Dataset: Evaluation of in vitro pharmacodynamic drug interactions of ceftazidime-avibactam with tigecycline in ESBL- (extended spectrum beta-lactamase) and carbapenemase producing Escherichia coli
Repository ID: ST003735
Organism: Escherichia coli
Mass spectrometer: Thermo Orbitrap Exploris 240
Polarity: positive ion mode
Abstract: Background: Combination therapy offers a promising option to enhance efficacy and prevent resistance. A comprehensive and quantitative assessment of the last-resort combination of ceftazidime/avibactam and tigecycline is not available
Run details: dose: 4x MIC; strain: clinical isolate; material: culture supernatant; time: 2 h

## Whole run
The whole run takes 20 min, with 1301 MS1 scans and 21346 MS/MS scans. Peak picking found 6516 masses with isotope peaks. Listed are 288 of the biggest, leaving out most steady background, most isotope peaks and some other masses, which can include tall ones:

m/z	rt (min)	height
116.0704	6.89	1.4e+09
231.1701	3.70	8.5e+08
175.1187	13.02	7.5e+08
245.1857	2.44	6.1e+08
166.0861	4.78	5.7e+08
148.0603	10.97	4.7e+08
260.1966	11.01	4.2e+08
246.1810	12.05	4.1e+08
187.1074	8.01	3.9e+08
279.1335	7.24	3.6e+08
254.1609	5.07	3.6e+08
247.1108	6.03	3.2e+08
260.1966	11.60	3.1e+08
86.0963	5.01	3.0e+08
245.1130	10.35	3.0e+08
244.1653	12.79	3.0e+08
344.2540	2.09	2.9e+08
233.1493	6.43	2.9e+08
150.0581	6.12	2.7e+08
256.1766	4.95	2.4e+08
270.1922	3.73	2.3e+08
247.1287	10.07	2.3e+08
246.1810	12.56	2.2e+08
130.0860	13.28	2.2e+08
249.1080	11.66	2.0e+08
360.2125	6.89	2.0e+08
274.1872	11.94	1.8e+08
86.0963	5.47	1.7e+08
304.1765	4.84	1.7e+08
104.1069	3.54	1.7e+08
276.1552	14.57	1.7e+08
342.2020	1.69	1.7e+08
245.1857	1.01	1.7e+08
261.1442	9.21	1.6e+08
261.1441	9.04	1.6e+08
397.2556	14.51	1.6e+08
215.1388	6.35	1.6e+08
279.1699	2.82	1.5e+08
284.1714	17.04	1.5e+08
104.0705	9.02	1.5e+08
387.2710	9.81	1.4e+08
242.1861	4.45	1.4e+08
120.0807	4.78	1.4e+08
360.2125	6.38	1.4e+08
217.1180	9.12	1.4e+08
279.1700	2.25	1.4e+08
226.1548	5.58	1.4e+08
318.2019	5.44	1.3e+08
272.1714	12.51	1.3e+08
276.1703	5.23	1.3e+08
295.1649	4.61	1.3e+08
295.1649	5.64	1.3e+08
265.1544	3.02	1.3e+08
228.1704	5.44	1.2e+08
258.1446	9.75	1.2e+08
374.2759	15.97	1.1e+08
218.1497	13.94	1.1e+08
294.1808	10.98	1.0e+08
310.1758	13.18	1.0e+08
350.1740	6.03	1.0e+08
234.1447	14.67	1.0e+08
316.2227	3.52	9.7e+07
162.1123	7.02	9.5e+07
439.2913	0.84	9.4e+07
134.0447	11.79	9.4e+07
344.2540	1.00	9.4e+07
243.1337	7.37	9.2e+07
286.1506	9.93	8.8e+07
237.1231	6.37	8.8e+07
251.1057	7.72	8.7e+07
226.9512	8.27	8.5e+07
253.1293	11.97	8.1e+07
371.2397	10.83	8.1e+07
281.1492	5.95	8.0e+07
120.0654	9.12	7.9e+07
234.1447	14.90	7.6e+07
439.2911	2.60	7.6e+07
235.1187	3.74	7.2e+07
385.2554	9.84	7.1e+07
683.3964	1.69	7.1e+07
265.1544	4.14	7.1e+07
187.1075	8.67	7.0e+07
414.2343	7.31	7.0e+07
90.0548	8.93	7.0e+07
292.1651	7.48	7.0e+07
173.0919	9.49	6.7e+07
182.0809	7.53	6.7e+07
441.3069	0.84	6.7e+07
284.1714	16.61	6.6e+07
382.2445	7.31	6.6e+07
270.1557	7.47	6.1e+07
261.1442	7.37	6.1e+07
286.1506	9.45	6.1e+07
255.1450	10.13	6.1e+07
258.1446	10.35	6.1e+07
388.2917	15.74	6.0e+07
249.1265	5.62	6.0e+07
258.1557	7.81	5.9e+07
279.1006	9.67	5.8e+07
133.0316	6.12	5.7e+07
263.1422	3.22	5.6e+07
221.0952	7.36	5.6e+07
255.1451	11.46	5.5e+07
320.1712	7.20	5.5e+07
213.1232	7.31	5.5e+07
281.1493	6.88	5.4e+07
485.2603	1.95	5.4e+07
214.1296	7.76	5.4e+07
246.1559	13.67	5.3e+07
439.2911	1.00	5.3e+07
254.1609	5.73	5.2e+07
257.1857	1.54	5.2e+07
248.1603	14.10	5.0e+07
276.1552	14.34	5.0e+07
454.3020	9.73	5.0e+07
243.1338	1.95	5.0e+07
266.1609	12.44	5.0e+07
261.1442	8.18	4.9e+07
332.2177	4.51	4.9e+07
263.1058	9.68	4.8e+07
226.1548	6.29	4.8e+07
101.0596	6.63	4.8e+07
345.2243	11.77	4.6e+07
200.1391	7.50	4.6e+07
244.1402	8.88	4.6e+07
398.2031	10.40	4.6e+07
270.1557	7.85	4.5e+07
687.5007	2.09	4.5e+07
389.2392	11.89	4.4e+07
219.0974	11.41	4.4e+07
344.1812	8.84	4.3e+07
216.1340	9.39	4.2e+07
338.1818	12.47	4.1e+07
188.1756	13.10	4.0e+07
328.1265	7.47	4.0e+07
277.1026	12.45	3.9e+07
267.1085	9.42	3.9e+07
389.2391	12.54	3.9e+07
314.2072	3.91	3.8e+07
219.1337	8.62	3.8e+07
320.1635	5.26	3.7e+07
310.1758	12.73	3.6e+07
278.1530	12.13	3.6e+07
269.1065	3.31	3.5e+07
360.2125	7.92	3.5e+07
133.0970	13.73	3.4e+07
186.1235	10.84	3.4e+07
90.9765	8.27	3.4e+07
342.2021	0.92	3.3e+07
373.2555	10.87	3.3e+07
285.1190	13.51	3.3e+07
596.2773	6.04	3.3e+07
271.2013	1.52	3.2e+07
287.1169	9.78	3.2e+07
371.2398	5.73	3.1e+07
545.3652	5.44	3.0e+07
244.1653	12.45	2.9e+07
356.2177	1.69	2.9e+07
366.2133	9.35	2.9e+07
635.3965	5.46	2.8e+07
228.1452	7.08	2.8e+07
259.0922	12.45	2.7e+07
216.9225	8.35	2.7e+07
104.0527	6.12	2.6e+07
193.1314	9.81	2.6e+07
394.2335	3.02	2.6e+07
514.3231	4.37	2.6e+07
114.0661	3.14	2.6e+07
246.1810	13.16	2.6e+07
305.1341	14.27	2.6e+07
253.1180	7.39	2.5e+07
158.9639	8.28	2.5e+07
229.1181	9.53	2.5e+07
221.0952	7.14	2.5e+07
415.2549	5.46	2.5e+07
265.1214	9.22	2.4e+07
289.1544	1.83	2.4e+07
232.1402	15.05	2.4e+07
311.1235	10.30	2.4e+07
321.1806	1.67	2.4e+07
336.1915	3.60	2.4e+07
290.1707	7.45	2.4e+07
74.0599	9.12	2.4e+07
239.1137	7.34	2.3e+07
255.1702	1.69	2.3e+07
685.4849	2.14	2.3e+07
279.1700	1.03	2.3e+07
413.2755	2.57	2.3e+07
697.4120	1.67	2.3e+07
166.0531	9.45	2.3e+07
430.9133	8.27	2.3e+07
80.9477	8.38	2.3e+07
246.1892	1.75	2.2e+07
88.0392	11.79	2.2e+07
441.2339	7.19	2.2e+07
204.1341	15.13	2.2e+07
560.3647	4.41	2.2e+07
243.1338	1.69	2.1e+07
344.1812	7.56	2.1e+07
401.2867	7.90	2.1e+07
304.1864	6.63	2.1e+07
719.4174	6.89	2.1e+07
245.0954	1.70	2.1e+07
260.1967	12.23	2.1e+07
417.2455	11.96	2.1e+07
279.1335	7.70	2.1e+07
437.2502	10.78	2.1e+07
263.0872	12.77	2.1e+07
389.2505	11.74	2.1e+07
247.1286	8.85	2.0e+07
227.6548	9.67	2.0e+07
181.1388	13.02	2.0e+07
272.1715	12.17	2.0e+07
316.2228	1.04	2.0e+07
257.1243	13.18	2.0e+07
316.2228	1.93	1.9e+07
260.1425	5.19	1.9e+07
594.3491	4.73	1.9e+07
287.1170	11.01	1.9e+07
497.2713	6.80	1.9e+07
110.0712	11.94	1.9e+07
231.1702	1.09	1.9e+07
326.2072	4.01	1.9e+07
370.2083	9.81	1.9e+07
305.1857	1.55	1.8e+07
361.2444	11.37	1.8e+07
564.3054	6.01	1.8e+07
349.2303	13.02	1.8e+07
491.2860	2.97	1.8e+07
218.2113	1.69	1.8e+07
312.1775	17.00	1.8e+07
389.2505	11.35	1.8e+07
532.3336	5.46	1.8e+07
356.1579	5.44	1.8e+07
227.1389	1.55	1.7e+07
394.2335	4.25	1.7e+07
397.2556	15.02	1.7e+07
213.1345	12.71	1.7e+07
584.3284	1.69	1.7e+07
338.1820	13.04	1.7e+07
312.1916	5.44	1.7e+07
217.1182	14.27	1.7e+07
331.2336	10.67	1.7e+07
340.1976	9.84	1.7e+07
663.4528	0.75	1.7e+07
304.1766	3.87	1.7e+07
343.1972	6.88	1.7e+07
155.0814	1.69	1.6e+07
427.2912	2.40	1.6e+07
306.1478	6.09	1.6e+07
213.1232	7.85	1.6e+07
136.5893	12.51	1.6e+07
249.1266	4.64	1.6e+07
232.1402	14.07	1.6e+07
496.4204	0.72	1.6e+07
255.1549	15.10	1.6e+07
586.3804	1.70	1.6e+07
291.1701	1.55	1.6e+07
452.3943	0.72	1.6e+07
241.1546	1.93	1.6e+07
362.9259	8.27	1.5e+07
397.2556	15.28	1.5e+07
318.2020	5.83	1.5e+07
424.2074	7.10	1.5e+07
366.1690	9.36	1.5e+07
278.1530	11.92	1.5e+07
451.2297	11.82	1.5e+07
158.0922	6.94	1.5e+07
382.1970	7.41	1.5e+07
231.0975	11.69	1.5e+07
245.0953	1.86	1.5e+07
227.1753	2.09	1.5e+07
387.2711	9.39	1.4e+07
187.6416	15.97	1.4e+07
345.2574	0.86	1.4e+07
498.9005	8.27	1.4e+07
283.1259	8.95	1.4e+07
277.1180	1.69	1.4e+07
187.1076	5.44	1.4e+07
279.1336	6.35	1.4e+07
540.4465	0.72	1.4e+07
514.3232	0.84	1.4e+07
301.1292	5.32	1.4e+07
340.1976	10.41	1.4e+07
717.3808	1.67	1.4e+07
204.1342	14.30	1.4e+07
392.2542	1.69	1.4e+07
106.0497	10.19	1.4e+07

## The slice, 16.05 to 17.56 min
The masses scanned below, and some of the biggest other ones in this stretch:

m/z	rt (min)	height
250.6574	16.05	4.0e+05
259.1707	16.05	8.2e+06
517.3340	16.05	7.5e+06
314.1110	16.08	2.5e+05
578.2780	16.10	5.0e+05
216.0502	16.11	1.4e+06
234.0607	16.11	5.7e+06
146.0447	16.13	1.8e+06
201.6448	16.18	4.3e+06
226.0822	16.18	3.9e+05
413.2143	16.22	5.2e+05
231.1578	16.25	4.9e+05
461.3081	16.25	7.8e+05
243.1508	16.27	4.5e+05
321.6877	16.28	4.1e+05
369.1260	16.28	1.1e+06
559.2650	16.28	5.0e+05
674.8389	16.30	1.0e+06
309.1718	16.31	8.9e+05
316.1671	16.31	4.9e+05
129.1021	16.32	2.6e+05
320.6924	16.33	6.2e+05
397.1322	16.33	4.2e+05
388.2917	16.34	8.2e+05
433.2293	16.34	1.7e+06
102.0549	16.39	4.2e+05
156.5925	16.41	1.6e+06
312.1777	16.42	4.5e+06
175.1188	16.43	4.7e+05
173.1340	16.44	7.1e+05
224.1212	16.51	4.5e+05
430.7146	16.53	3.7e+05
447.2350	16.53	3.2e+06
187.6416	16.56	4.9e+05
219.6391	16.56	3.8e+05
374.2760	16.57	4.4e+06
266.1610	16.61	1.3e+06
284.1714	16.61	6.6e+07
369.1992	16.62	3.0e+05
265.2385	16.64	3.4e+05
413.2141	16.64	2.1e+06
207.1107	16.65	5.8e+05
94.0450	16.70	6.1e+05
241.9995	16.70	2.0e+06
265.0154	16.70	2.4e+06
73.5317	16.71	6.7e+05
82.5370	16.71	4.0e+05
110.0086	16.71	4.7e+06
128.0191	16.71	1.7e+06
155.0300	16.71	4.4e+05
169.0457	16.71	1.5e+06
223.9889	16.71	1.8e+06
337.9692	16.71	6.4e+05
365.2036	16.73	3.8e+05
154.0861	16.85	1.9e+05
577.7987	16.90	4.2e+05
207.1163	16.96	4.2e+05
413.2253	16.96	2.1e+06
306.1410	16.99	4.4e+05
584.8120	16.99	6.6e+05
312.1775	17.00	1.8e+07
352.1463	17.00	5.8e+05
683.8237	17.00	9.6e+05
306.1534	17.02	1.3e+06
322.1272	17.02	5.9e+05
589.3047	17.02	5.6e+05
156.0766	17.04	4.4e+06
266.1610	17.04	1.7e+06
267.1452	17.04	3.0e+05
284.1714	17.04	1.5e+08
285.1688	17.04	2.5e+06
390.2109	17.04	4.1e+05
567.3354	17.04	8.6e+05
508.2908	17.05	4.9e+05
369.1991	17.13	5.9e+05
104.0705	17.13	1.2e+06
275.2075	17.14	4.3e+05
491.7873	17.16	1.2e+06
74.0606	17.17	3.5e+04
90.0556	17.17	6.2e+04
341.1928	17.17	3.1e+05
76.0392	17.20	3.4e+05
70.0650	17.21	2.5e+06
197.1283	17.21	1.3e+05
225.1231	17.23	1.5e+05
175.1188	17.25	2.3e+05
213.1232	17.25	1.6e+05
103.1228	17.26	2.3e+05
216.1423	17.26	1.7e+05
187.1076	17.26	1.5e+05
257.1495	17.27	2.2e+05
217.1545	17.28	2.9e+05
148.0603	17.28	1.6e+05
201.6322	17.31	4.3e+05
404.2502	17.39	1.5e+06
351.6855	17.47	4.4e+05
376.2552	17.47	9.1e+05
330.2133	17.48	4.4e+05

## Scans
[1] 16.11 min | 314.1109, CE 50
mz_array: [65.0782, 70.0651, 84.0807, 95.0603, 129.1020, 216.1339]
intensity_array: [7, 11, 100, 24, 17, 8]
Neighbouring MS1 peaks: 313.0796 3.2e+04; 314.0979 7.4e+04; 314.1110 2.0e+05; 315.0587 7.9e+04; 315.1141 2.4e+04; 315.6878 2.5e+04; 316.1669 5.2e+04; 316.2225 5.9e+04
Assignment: Ion C11H21KN3O5+, likely [M+K]+ of C11H21N3O5; structure open. Another ion of the same compound would help confirm this.
Peak formulas, by exact mass:
- 216.1339 = C9H18N3O3+ (loss of C2H3KO2)
- 129.1020 = C6H13N2O+
- 95.0603 = C5H7N2+
- 84.0807 = C5H10N+
- 70.0651 = C4H8N+

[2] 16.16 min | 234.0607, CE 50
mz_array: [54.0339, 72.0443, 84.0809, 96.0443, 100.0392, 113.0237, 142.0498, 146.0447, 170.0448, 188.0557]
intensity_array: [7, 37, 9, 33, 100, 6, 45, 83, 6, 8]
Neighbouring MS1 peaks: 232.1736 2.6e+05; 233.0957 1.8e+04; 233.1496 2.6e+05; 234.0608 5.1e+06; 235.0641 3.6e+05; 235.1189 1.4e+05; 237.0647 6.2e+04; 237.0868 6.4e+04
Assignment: Ion C8H12NO7+, likely [M+H]+ of C8H11NO7; structure open.
Peak formulas, by exact mass:
- 188.0557 = C7H10NO5+ (loss of CH2O2)
- 170.0448 = C7H8NO4+ (loss of CH2O2 + H2O)
- 146.0447 = C5H8NO4+ (loss of C3H4O3)
- 142.0498 = C6H8NO3+ (loss of C2H4O4)
- 113.0237 = C5H5O3+
- 100.0392 = C4H6NO2+
- 96.0443 = C5H6NO+
- 84.0809 = C5H10N+
- 72.0443 = C3H6NO+
- 54.0339 = C3H4N+

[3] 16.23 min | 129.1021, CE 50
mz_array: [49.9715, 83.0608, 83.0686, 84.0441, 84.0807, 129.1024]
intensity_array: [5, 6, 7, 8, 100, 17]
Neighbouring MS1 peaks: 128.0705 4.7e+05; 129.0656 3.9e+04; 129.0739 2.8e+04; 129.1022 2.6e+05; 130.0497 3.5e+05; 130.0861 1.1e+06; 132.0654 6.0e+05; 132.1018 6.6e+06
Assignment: Composition C6H13N2O+; not identified further. Possibly formed in the source.
Peak formulas, by exact mass:
- 129.1024 = C6H13N2O+ precursor
- 84.0807 = C5H10N+ (loss of CH3NO)
- 84.0441 = C4H6NO+ (loss of C2H7N)
- 83.0608 = C4H7N2+ (loss of C2H6O)

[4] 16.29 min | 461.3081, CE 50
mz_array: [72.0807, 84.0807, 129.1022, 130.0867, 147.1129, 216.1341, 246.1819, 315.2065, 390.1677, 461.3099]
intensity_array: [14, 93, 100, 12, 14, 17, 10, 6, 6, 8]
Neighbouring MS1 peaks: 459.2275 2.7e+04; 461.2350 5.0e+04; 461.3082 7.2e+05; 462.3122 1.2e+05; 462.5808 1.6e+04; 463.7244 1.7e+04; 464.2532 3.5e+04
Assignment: Ion C20H41N6O6+, likely [M+H]+ of C20H40N6O6; structure open.
Candidates for C20H40N6O6 [M+H]+, with the chance of each:
- CC(C)C(NC(=O)C(CCCCN)NC(=O)C(N)CO)C(=O)NC(CCCCN)C(=O)O (in silico): 0.19
- none of these: 0.81
Peak formulas, by exact mass:
- 461.3099 = C20H41N6O6+ precursor
- 246.1819 = C11H24N3O3+
- 216.1341 = C9H18N3O3+
- 147.1129 = C6H15N2O2+
- 130.0867 = C6H12NO2+
- 129.1022 = C6H13N2O+
- 84.0807 = C5H10N+
- 72.0807 = C4H10N+

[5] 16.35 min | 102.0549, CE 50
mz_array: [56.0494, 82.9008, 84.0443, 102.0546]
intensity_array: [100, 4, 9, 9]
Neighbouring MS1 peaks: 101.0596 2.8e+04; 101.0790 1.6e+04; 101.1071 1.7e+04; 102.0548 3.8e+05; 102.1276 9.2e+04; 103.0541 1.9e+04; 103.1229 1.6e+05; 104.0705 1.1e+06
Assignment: Composition C4H8NO2+; not identified further. Possibly formed in the source.
Peak formulas, by exact mass:
- 102.0546 = C4H8NO2+ precursor
- 84.0443 = C4H6NO+ (loss of H2O)
- 56.0494 = C3H6N+ (loss of CH2O2)

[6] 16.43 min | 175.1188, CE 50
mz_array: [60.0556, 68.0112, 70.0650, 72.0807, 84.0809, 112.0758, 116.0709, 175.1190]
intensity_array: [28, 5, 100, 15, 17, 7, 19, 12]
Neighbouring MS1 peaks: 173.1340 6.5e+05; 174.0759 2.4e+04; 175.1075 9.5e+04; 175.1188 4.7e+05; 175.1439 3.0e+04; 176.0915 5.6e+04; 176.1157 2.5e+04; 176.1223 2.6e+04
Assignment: Composition C6H15N4O2+; not identified further.
Peak formulas, by exact mass:
- 175.1190 = C6H15N4O2+ precursor
- 116.0709 = C5H10NO2+ (loss of CH5N3)
- 84.0809 = C5H10N+ (loss of CH5N3O2)
- 72.0807 = C4H10N+
- 70.0650 = C4H8N+

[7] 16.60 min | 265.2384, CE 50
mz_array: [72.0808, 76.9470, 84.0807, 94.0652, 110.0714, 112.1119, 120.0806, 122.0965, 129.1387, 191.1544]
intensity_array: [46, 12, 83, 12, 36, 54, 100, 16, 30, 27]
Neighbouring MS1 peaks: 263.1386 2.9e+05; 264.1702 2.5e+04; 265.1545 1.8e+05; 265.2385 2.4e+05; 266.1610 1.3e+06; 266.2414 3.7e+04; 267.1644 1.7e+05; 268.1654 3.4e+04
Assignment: Ion C15H29N4+, likely [M+H]+ of C15H28N4; structure open. Likely class: Pyridines and derivatives.
Candidates for C15H28N4 [M+H]+, with the chance of each:
- NCCCNCCCCNCCCc1cccnc1 (in silico): 0.19
- NCCCNCCCCNCc1ccc(CN)cc1: 0.03
- none of these: 0.78
Peak formulas, by exact mass:
- 191.1544 = C12H19N2+ (loss of C3H10N2)
- 129.1387 = C7H17N2+
- 122.0965 = C8H12N+
- 120.0806 = C8H10N+
- 112.1119 = C7H14N+
- 110.0714 = C5H8N3+
- 94.0652 = C6H8N+
- 84.0807 = C5H10N+
- 72.0808 = C4H10N+

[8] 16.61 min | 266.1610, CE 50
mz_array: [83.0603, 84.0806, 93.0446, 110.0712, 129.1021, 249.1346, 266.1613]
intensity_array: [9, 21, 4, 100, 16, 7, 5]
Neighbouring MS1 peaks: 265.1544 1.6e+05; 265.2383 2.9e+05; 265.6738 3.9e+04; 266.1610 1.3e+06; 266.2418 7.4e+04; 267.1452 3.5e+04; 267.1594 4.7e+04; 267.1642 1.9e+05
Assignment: Composition C12H20N5O2+; not identified further.
Peak formulas, by exact mass:
- 266.1613 = C12H20N5O2+ precursor
- 249.1346 = C12H17N4O2+ (loss of NH3)
- 129.1021 = C6H13N2O+
- 110.0712 = C5H8N3+
- 93.0446 = C5H5N2+
- 84.0806 = C5H10N+
- 83.0603 = C4H7N2+

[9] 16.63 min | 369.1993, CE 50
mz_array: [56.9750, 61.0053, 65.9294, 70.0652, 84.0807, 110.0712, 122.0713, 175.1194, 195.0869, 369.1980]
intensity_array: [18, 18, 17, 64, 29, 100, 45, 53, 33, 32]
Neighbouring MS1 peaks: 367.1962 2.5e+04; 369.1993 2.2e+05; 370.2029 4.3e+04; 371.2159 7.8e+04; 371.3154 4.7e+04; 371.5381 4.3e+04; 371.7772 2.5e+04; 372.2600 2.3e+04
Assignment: Ion C14H25N8O4+, likely [M+H]+ of C14H24N8O4; structure open.
Candidates for C14H24N8O4 [M+H]+, with the chance of each:
- NCC(=O)NC(Cc1cnc[nH]1)C(=O)NC(CCCN=C(N)N)C(=O)O: 0.43
- NC(N)=NCCCC(NC(=O)CNC(=O)C(N)Cc1cnc[nH]1)C(=O)O: 0.03
- none of these: 0.54
Peak formulas, by exact mass:
- 369.1980 = C14H25N8O4+ precursor
- 195.0869 = C8H11N4O2+
- 175.1194 = C6H15N4O2+
- 122.0713 = C6H8N3+
- 110.0712 = C5H8N3+
- 84.0807 = C5H10N+
- 70.0652 = C4H8N+

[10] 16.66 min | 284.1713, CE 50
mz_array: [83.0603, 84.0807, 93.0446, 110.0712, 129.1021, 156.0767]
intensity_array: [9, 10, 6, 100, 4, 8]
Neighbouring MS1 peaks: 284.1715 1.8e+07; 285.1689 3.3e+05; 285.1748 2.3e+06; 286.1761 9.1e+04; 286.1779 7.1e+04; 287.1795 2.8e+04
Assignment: [M+H]+ of C12H21N5O3; a weak lead is Histidinyl-Lysine, NCCCCC(NC(=O)C(N)Cc1c[nH]cn1)C(=O)O or something close to it. Likely class: Carboxylic acids and derivatives.
Candidates for C12H21N5O3 [M+H]+, with the chance of each:
- Histidinyl-Lysine, NCCCCC(NC(=O)C(N)Cc1c[nH]cn1)C(=O)O: 0.33
- lysylhistidine, NCCCCC(N)C(=O)NC(Cc1cnc[nH]1)C(=O)O: 0.14
- none of these: 0.53
Peak formulas, by exact mass:
- 156.0767 = C6H10N3O2+
- 129.1021 = C6H13N2O+
- 110.0712 = C5H8N3+
- 93.0446 = C5H5N2+
- 84.0807 = C5H10N+
- 83.0603 = C4H7N2+

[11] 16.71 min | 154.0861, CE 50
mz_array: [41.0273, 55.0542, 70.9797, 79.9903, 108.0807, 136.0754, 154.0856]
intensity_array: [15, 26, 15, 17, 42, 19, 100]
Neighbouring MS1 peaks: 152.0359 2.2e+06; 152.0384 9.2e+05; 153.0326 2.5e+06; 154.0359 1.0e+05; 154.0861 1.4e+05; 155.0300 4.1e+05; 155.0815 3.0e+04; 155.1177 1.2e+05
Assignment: Composition C8H12NO2+; not identified further.
Peak formulas, by exact mass:
- 154.0856 = C8H12NO2+ precursor
- 136.0754 = C8H10NO+ (loss of H2O)
- 108.0807 = C7H10N+ (loss of CH2O2)
- 55.0542 = C4H7+ (loss of C4H5NO2)

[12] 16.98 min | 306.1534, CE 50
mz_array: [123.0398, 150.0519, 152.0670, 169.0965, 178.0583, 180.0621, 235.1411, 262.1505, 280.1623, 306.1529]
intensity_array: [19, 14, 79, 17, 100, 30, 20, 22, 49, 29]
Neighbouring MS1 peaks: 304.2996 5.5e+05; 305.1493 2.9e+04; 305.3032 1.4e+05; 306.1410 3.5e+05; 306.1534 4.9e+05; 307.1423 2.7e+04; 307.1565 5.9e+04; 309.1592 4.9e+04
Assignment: Ion C12H21N5NaO3+, likely [M+Na]+ of C12H21N5O3; structure open.
Candidates for C12H21N5O3 [M+Na]+, with the chance of each:
- lysylhistidine, NCCCCC(N)C(=O)NC(Cc1cnc[nH]1)C(=O)O: 0.28
- Histidinyl-Lysine, NCCCCC(NC(=O)C(N)Cc1c[nH]cn1)C(=O)O: 0.06
- none of these: 0.66
Peak formulas, by exact mass:
- 306.1529 = C12H21N5NaO3+ precursor
- 235.1411 = C11H20N2NaO2+ (loss of CHN3O)
- 178.0583 = C6H9N3NaO2+
- 169.0965 = C8H13N2O2+
- 150.0519 = C6H9NNaO2+

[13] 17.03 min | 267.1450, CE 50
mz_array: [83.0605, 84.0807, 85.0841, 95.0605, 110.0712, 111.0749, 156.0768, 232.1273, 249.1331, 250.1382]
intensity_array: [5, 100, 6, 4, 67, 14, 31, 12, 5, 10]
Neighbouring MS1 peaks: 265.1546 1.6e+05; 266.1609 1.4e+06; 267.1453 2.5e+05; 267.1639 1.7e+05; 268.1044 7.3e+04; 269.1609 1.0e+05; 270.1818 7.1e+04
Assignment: Ion C12H19N4O3+, likely [M+H]+ of C12H18N4O3; structure open.
Candidates for C12H18N4O3 [M+H]+, with the chance of each:
- O=C(O)C(Cc1cnc[nH]1)NC(=O)C1CCCCN1 (in silico): 0.19
- none of these: 0.81
Peak formulas, by exact mass:
- 156.0768 = C6H10N3O2+
- 110.0712 = C5H8N3+
- 95.0605 = C5H7N2+
- 84.0807 = C5H10N+
- 83.0605 = C4H7N2+

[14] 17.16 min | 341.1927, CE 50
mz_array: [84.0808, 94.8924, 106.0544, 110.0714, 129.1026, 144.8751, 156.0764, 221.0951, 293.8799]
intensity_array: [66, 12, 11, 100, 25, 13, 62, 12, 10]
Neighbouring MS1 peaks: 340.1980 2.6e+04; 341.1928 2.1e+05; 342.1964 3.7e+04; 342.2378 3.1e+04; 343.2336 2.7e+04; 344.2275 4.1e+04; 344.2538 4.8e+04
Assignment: Ion C14H25N6O4+, likely [M+H]+ of C14H24N6O4; structure open. Likely class: Polypeptides.
Peak formulas, by exact mass:
- 156.0764 = C6H10N3O2+
- 129.1026 = C6H13N2O+
- 110.0714 = C5H8N3+
- 84.0808 = C5H10N+

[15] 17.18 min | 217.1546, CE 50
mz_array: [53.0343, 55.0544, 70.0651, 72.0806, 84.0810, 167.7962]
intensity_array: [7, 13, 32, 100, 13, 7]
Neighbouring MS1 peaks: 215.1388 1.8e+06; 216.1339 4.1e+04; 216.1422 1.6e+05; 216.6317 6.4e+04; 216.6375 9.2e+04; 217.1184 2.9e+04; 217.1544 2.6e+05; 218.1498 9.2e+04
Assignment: Ion C10H21N2O3+, likely [M+H]+ of C10H20N2O3; structure open.
Candidates for C10H20N2O3 [M+H]+, with the chance of each:
- Valylvaline, CC(C)C(N)C(=O)NC(C(=O)O)C(C)C: 0.13
- none of these: 0.87
Peak formulas, by exact mass:
- 84.0810 = C5H10N+
- 72.0806 = C4H10N+
- 70.0651 = C4H8N+
- 55.0544 = C4H7+

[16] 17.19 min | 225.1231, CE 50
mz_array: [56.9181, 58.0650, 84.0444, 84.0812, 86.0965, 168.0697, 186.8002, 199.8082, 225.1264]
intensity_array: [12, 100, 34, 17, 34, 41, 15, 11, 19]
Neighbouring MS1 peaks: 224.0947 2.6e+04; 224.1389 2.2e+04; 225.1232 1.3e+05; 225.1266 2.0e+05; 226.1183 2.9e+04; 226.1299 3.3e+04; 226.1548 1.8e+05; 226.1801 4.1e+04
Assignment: Composition C11H17N2O3+; not identified further. A better scan would help confirm this. The spectrum may be mixed.
Peak formulas, by exact mass:
- 86.0965 = C5H12N+
- 84.0812 = C5H10N+
- 84.0444 = C4H6NO+
- 58.0650 = C3H8N+

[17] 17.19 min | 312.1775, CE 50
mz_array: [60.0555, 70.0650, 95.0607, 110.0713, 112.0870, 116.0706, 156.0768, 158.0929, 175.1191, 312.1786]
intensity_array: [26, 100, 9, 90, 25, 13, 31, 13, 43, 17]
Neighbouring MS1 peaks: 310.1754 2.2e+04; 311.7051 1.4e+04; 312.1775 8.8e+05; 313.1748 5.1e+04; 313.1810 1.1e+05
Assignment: [M+H]+ of C12H21N7O3; a weak lead is arginylhistidine, N=C(N)NCCCC(N)C(=O)NC(Cc1cnc[nH]1)C(=O)O or something close to it. Likely class: Carboxylic acids and derivatives.
Candidates for C12H21N7O3 [M+H]+, with the chance of each:
- arginylhistidine, N=C(N)NCCCC(N)C(=O)NC(Cc1cnc[nH]1)C(=O)O: 0.32
- histidylarginine, NC(N)=NCCCC(NC(=O)C(N)Cc1cnc[nH]1)C(=O)O: 0.05
- none of these: 0.63
Peak formulas, by exact mass:
- 312.1786 = C12H22N7O3+ precursor
- 175.1191 = C6H15N4O2+
- 158.0929 = C6H12N3O2+
- 156.0768 = C6H10N3O2+
- 116.0706 = C5H10NO2+
- 112.0870 = C5H10N3+
- 110.0713 = C5H8N3+
- 95.0607 = C5H7N2+
- 70.0650 = C4H8N+

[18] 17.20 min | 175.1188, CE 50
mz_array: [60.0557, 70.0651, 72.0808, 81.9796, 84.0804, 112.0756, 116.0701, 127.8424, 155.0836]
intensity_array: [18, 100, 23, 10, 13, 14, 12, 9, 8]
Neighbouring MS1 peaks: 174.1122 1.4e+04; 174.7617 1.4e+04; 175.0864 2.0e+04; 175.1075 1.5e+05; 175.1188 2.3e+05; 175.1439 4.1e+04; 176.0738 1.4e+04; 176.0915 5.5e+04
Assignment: Likely Arginine, NC(N)=NCCCC(N)C(=O)O (C6H14N4O2, [M+H]+). Likely class: Carboxylic acids and derivatives.
Candidates for C6H14N4O2 [M+H]+, with the chance of each:
- Arginine, NC(N)=NCCCC(N)C(=O)O: 0.73
- none of these: 0.27
Peak formulas, by exact mass:
- 116.0701 = C5H10NO2+ (*CCCC(N)C(=O)O)
- 84.0804 = C5H10N+ (loss of CH5N3O2)
- 72.0808 = C4H10N+
- 70.0651 = C4H8N+

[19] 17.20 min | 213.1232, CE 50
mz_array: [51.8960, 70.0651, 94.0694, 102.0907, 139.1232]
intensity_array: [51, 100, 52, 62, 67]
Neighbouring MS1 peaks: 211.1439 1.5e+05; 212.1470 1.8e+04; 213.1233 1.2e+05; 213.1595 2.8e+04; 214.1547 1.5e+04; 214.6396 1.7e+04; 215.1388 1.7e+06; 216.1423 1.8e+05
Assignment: Ion C10H17N2O3+, likely [M+H]+ of C10H16N2O3; structure open.
Candidates for C10H16N2O3 [M+H]+, with the chance of each:
- CCNC1(Cc2cc(CO)on2)COC1: 0.04
- Pro-Pro, O=C(O)C1CCCN1C(=O)C1CCCN1: 0.04
- O=C1NC(CCCO)C(=O)N2CCCC12 (in silico): 0.03
- none of these: 0.89
Peak formulas, by exact mass:
- 139.1232 = C8H15N2+ (loss of C2H2O3)
- 102.0907 = C5H12NO+
- 70.0651 = C4H8N+

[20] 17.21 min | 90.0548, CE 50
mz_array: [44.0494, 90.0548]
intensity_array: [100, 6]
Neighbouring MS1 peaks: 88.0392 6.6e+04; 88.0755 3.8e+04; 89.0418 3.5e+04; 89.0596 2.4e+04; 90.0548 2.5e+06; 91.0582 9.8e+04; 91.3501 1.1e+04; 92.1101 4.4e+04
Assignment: Tentatively Alanine, CC(N)C(=O)O (C3H7NO2, [M+H]+).
Candidates for C3H7NO2 [M+H]+, with the chance of each:
- Alanine, CC(N)C(=O)O: 0.51
- Sarcosine, CNCC(=O)O: 0.13
- none of these: 0.36
Peak formulas, by exact mass:
- 90.0548 = C3H8NO2+ precursor
- 44.0494 = C2H6N+ (loss of CH2O2)

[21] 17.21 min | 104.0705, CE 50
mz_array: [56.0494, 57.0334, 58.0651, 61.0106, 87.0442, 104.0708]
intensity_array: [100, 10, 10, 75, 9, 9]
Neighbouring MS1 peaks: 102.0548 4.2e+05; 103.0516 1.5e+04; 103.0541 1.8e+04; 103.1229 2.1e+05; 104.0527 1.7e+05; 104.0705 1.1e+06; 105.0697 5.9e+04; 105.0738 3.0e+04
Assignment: Ion C4H10NO2+, likely [M+H]+ of C4H9NO2; structure open.
Candidates for C4H9NO2 [M+H]+, with the chance of each:
- (3-aminooxetan-3-yl)methanol, NC1(CO)COC1: 0.11
- none of these: 0.89
Peak formulas, by exact mass:
- 104.0708 = C4H10NO2+ precursor
- 87.0442 = C4H7O2+ (loss of NH3)
- 58.0651 = C3H8N+ (loss of CH2O2)
- 57.0334 = C3H5O+ (loss of CH5NO)
- 56.0494 = C3H6N+ (loss of CH4O2)

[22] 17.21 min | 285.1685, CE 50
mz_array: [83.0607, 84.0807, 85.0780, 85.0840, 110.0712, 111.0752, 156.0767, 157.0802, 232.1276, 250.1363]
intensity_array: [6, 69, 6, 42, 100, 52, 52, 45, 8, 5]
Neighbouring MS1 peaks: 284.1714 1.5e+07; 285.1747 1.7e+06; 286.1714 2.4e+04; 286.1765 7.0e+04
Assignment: By mass alone: 156.0767 C6H10N3O2+, 110.0712 C5H8N3+, 84.0807 C5H10N+, 83.0607 C4H7N2+. Possible markers: 110.0712 (histidine immonium), 84.0807 (lysine or pipecolate immonium). No confident formula. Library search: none. The spectrum may be mixed.

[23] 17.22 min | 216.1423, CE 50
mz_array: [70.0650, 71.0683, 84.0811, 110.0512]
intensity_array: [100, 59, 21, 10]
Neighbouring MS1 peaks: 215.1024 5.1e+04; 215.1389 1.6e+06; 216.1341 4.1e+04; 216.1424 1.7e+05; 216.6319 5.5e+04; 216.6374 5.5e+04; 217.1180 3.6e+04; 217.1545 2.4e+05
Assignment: [M+H]+ of C10H18N2O3; probably H-Pro-Val-OH, CC(C)C(NC(=O)C1CCCN1)C(=O)O or a near isomer. Likely class: Carboxylic acids and derivatives. What was isolated is the M+1 isotope of that ion. The spectrum may be mixed.

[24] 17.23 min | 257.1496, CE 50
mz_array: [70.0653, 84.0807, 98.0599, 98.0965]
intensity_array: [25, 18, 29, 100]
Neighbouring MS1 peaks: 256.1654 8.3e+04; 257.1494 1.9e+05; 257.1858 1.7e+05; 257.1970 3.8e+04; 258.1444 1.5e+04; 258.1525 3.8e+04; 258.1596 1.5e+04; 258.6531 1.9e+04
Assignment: Ion C12H21N2O4+, likely [M+H]+ of C12H20N2O4; structure open. The spectrum may be mixed.
Candidates for C12H20N2O4 [M+H]+, with the chance of each:
- CCC(C)C(NC(=O)CN1CCCC1=O)C(=O)O: 0.10
- CC(C)CC(NC(=O)C1CCCN1C=O)C(=O)O (in silico): 0.06
- CCC(C)C(NC(=O)C1CCCN1C=O)C(=O)O (in silico): 0.05
- CC(C)CC(NC(=O)CN1CCCC1=O)C(=O)O: 0.03
- none of these: 0.76
Peak formulas, by exact mass:
- 98.0965 = C6H12N+
- 98.0599 = C5H8NO+
- 84.0807 = C5H10N+
- 70.0653 = C4H8N+

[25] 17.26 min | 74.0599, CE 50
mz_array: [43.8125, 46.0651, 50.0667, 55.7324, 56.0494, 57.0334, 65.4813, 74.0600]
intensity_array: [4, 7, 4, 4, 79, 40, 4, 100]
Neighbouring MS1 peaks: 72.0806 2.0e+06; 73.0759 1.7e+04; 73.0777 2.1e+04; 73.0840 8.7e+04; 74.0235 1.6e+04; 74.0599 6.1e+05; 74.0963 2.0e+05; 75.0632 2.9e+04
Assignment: Ion C3H8NO+, likely [M+H]+ of C3H7NO; structure open.
Candidates for C3H7NO [M+H]+, with the chance of each:
- Aminoacetone, CC(=O)CN: 0.39
- Propanamide, CCC(N)=O: 0.09
- 2-aminoprop-2-en-1-ol, C=C(N)CO: 0.03
- none of these: 0.49
Peak formulas, by exact mass:
- 74.0600 = C3H8NO+ precursor
- 57.0334 = C3H5O+ (loss of NH3)
- 56.0494 = C3H6N+ (loss of H2O)
- 46.0651 = C2H8N+ (loss of CO)

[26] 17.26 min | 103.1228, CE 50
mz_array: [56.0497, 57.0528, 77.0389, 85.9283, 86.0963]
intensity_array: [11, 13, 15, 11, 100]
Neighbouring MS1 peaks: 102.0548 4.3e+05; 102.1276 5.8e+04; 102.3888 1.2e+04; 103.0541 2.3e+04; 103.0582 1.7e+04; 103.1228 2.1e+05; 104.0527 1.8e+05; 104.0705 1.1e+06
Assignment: Likely Cadaverine, NCCCCCN (C5H14N2, [M+H]+). Likely class: Organonitrogen compounds.
Candidates for C5H14N2 [M+H]+, with the chance of each:
- Cadaverine, NCCCCCN: 0.84
- none of these: 0.16
Peak formulas, by exact mass:
- 86.0963 = C5H12N+ (loss of NH3)
- 56.0497 = C3H6N+

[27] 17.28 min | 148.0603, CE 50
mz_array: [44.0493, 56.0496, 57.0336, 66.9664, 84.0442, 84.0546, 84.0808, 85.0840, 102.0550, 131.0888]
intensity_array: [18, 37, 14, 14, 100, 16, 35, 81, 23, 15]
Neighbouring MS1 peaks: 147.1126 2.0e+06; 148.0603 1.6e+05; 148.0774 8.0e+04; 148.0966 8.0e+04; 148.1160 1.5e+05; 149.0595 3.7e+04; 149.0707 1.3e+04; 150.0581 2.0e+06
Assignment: Likely glutamic acid, NC(CCC(=O)O)C(=O)O (C5H9NO4, [M+H]+). The spectrum may be mixed.
Candidates for C5H9NO4 [M+H]+, with the chance of each:
- glutamic acid, NC(CCC(=O)O)C(=O)O: 0.88
- none of these: 0.12
Peak formulas, by exact mass:
- 102.0550 = C4H8NO2+ (loss of CH2O2)
- 84.0442 = C4H6NO+ (loss of CH2O2 + H2O)
- 57.0336 = C3H5O+ (loss of C2H5NO3)
- 56.0496 = C3H6N+ (loss of C2H4O4)
- 44.0493 = C2H6N+

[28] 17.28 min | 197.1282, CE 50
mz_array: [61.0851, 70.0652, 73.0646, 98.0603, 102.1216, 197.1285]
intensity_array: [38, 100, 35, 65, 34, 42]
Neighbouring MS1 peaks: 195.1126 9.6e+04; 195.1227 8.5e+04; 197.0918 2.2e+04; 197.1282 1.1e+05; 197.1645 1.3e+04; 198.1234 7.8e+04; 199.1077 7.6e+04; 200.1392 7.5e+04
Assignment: Ion C10H17N2O2+, likely [M+H]+ of C10H16N2O2; structure open.
Peak formulas, by exact mass:
- 197.1285 = C10H17N2O2+ precursor
- 98.0603 = C5H8NO+ (loss of C5H9NO)
- 73.0646 = C4H9O+
- 70.0652 = C4H8N+

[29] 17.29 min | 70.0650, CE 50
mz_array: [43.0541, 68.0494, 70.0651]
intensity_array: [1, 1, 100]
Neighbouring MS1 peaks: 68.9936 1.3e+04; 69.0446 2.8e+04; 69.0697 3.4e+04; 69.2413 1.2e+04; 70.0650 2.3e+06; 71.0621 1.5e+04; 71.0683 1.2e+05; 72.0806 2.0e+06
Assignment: Composition C4H8N+; not identified further.
Peak formulas, by exact mass:
- 70.0651 = C4H8N+ precursor
- 43.0541 = C3H7+ (loss of HCN)

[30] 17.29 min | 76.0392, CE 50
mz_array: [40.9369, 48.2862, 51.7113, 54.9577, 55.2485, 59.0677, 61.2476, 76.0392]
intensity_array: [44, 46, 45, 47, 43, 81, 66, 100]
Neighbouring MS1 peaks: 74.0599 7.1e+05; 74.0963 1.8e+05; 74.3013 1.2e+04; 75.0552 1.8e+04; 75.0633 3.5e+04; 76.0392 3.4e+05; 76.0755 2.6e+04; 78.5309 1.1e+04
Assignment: Best ion formula, uncertain: C2H6NO2+. Some main peaks are unassigned, so the spectrum may be mixed.

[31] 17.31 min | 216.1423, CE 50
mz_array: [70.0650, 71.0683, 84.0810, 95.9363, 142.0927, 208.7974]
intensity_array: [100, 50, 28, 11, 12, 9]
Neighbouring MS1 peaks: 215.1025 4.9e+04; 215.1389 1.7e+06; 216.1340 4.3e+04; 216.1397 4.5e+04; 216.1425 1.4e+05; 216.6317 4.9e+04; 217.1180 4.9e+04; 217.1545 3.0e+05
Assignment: [M+H]+ of C10H18N2O3; probably H-Pro-Val-OH, CC(C)C(NC(=O)C1CCCN1)C(=O)O or a near isomer. What was isolated is the M+1 isotope of that ion. The spectrum may be mixed.

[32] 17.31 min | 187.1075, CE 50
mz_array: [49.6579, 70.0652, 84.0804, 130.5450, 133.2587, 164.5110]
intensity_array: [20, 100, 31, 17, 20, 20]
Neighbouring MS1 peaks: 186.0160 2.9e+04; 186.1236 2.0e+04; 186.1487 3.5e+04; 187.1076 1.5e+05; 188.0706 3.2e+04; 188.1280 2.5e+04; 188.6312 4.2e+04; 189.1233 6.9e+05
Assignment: Ion C8H15N2O3+, likely [M+H]+ of C8H14N2O3; structure open.
Candidates for C8H14N2O3 [M+H]+, with the chance of each:
- Alanyl-proline, CC(N)C(=O)N1CCCC1C(=O)O: 0.23
- H-pro-ala-oh, CC(NC(=O)C1CCCN1)C(=O)O: 0.03
- none of these: 0.74
Peak formulas, by exact mass:
- 84.0804 = C5H10N+
- 70.0652 = C4H8N+

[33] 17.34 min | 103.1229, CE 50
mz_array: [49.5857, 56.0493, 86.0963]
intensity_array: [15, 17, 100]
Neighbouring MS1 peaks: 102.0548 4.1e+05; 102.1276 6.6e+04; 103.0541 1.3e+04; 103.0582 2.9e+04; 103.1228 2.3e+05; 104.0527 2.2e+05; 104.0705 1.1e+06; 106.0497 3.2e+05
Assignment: Ion C5H15N2+, likely [M+H]+ of C5H14N2; structure open. Likely class: Organonitrogen compounds.
Candidates for C5H14N2 [M+H]+, with the chance of each:
- Dimethylaminopropylamine, CN(C)CCCN: 0.23
- Cadaverine, NCCCCCN: 0.10
- none of these: 0.67
Peak formulas, by exact mass:
- 86.0963 = C5H12N+ (loss of NH3)
- 56.0493 = C3H6N+

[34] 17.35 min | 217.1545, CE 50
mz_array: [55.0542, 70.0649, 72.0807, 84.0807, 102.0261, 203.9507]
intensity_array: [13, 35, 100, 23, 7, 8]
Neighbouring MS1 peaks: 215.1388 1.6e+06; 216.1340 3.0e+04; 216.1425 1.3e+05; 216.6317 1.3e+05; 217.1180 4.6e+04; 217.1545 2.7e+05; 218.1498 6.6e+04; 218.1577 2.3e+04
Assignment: Ion C10H21N2O3+, likely [M+H]+ of C10H20N2O3; structure open.
Candidates for C10H20N2O3 [M+H]+, with the chance of each:
- Valylvaline, CC(C)C(N)C(=O)NC(C(=O)O)C(C)C: 0.13
- none of these: 0.87
Peak formulas, by exact mass:
- 84.0807 = C5H10N+
- 72.0807 = C4H10N+
- 70.0649 = C4H8N+
- 55.0542 = C4H7+

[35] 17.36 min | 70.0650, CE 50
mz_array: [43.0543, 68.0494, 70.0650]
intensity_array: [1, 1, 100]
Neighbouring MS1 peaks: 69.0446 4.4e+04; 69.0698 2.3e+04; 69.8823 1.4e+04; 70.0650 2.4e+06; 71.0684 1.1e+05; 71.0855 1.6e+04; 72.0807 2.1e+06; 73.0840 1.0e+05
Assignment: Composition C4H8N+; not identified further.
Peak formulas, by exact mass:
- 70.0650 = C4H8N+ precursor
- 43.0543 = C3H7+ (loss of HCN)

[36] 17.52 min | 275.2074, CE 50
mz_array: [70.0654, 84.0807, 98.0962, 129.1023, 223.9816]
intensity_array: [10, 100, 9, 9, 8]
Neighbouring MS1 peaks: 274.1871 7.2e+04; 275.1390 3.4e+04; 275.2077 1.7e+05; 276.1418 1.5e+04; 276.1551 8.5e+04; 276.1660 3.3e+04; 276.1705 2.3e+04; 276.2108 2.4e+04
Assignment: Ion C12H27N4O3+, likely [M+H]+ of C12H26N4O3; structure open.
Peak formulas, by exact mass:
- 129.1023 = C6H13N2O+
- 98.0962 = C6H12N+
- 84.0807 = C5H10N+
- 70.0654 = C4H8N+

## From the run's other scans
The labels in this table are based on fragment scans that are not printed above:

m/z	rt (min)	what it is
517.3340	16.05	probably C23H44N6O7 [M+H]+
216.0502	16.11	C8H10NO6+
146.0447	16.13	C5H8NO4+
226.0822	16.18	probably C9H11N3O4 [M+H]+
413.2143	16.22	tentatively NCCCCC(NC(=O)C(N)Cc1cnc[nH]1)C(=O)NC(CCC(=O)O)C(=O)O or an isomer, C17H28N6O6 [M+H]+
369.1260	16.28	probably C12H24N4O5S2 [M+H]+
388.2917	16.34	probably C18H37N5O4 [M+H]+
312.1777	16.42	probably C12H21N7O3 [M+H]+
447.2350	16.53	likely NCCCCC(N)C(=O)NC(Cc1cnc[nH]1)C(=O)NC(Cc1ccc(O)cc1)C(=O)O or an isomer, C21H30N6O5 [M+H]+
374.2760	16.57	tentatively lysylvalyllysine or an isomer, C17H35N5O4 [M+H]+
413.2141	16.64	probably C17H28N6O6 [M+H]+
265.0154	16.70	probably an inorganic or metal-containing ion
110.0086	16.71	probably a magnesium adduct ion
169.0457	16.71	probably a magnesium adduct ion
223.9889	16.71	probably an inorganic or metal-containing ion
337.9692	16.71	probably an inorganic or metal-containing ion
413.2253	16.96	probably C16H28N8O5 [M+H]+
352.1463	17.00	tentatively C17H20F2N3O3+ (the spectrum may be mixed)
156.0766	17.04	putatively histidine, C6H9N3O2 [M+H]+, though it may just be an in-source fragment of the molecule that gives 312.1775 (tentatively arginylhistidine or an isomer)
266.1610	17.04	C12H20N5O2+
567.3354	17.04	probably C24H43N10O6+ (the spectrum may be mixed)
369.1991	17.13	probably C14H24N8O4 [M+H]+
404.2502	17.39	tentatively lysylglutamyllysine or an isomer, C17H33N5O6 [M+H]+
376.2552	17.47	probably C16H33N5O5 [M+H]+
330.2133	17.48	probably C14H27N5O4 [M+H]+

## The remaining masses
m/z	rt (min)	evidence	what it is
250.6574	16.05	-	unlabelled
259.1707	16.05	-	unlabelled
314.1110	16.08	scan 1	probably C11H21N3O5 [M+K]+
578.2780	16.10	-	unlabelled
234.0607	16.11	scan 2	probably C8H11NO7 [M+H]+
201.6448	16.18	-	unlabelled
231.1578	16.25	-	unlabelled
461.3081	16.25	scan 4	probably C20H40N6O6 [M+H]+
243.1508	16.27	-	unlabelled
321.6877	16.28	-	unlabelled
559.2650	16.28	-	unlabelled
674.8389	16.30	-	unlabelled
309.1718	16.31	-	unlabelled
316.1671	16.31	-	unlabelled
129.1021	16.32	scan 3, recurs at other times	C6H13N2O+ (perhaps background, or a peak's tail)
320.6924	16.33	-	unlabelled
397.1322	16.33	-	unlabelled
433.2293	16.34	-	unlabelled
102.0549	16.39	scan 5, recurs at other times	C4H8NO2+ (perhaps background, or a peak's tail)
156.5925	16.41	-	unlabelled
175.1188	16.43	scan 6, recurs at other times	C6H15N4O2+ (perhaps background, or a peak's tail)
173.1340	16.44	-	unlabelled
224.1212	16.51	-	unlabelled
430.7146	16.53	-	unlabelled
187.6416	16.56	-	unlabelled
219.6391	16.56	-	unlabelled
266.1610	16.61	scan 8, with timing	probably [M+H-H2O]+ of the molecule that gives 284.1714 (tentatively Histidinyl-Lysine or an isomer)
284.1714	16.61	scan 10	tentatively Histidinyl-Lysine or an isomer, C12H21N5O3 [M+H]+
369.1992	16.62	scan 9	probably C14H24N8O4 [M+H]+
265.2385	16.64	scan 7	probably C15H28N4 [M+H]+
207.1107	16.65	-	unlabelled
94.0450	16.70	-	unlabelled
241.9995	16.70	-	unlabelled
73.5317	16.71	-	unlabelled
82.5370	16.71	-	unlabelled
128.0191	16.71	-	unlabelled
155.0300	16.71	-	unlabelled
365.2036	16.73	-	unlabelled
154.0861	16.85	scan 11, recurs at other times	C8H12NO2+ (perhaps background, or a peak's tail)
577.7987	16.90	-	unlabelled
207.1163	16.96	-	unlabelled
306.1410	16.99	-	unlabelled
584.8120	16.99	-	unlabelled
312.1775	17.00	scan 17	tentatively arginylhistidine or an isomer, C12H21N7O3 [M+H]+
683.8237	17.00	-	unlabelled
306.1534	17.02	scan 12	probably C12H21N5O3 [M+Na]+
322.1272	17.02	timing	probably [M+K]+ of the molecule that gives 306.1534 (C12H21N5O3)
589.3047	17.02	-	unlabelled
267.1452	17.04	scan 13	probably C12H18N4O3 [M+H]+
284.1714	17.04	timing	probably [M+H]+ of the molecule that gives 306.1534 (C12H21N5O3)
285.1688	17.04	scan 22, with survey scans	probably an isotope peak of 284.1714
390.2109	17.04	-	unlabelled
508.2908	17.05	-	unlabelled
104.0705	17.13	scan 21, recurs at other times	probably C4H9NO2 [M+H]+ (perhaps background, or a peak's tail)
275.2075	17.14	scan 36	probably C12H26N4O3 [M+H]+
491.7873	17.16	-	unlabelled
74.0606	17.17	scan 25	probably C3H7NO [M+H]+
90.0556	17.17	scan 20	tentatively Alanine, C3H7NO2 [M+H]+
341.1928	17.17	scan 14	probably C14H24N6O4 [M+H]+
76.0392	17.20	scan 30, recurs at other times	tentatively C2H6NO2+ (the spectrum may be mixed) (perhaps background, or a peak's tail)
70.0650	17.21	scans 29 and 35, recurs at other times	C4H8N+ (perhaps background, or a peak's tail)
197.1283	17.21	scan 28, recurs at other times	probably C10H16N2O2 [M+H]+ (perhaps background, or a peak's tail)
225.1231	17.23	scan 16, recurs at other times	probably C11H17N2O3+ (the spectrum may be mixed) (perhaps background, or a peak's tail)
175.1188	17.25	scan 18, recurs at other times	likely Arginine, C6H14N4O2 [M+H]+ (perhaps background, or a peak's tail)
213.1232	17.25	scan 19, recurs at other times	probably C10H16N2O3 [M+H]+ (perhaps background, or a peak's tail)
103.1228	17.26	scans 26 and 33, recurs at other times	likely Cadaverine, C5H14N2 [M+H]+ (perhaps background, or a peak's tail)
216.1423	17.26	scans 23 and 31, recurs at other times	perhaps an isotope peak of C10H19N2O3+ (perhaps background, or a peak's tail)
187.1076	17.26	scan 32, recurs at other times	probably C8H14N2O3 [M+H]+ (perhaps background, or a peak's tail)
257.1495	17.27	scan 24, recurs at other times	probably C12H20N2O4 [M+H]+ (the spectrum may be mixed) (perhaps background, or a peak's tail)
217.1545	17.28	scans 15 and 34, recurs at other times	probably C10H20N2O3 [M+H]+ (perhaps background, or a peak's tail)
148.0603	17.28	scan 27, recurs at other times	likely glutamic acid, C5H9NO4 [M+H]+ (the spectrum may be mixed) (perhaps background, or a peak's tail)
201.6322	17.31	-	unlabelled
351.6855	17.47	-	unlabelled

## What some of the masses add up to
- At 16.61 min, 2 masses probably come from one molecule, tentatively Histidinyl-Lysine or an isomer (C12H21N5O3): 284.1714 [M+H]+ and 266.1610 [M+H-H2O]+.
- At 17.02 min, 3 masses probably come from one molecule, C12H21N5O3: 306.1534 [M+Na]+, 284.1714 [M+H]+ and 322.1272 [M+K]+.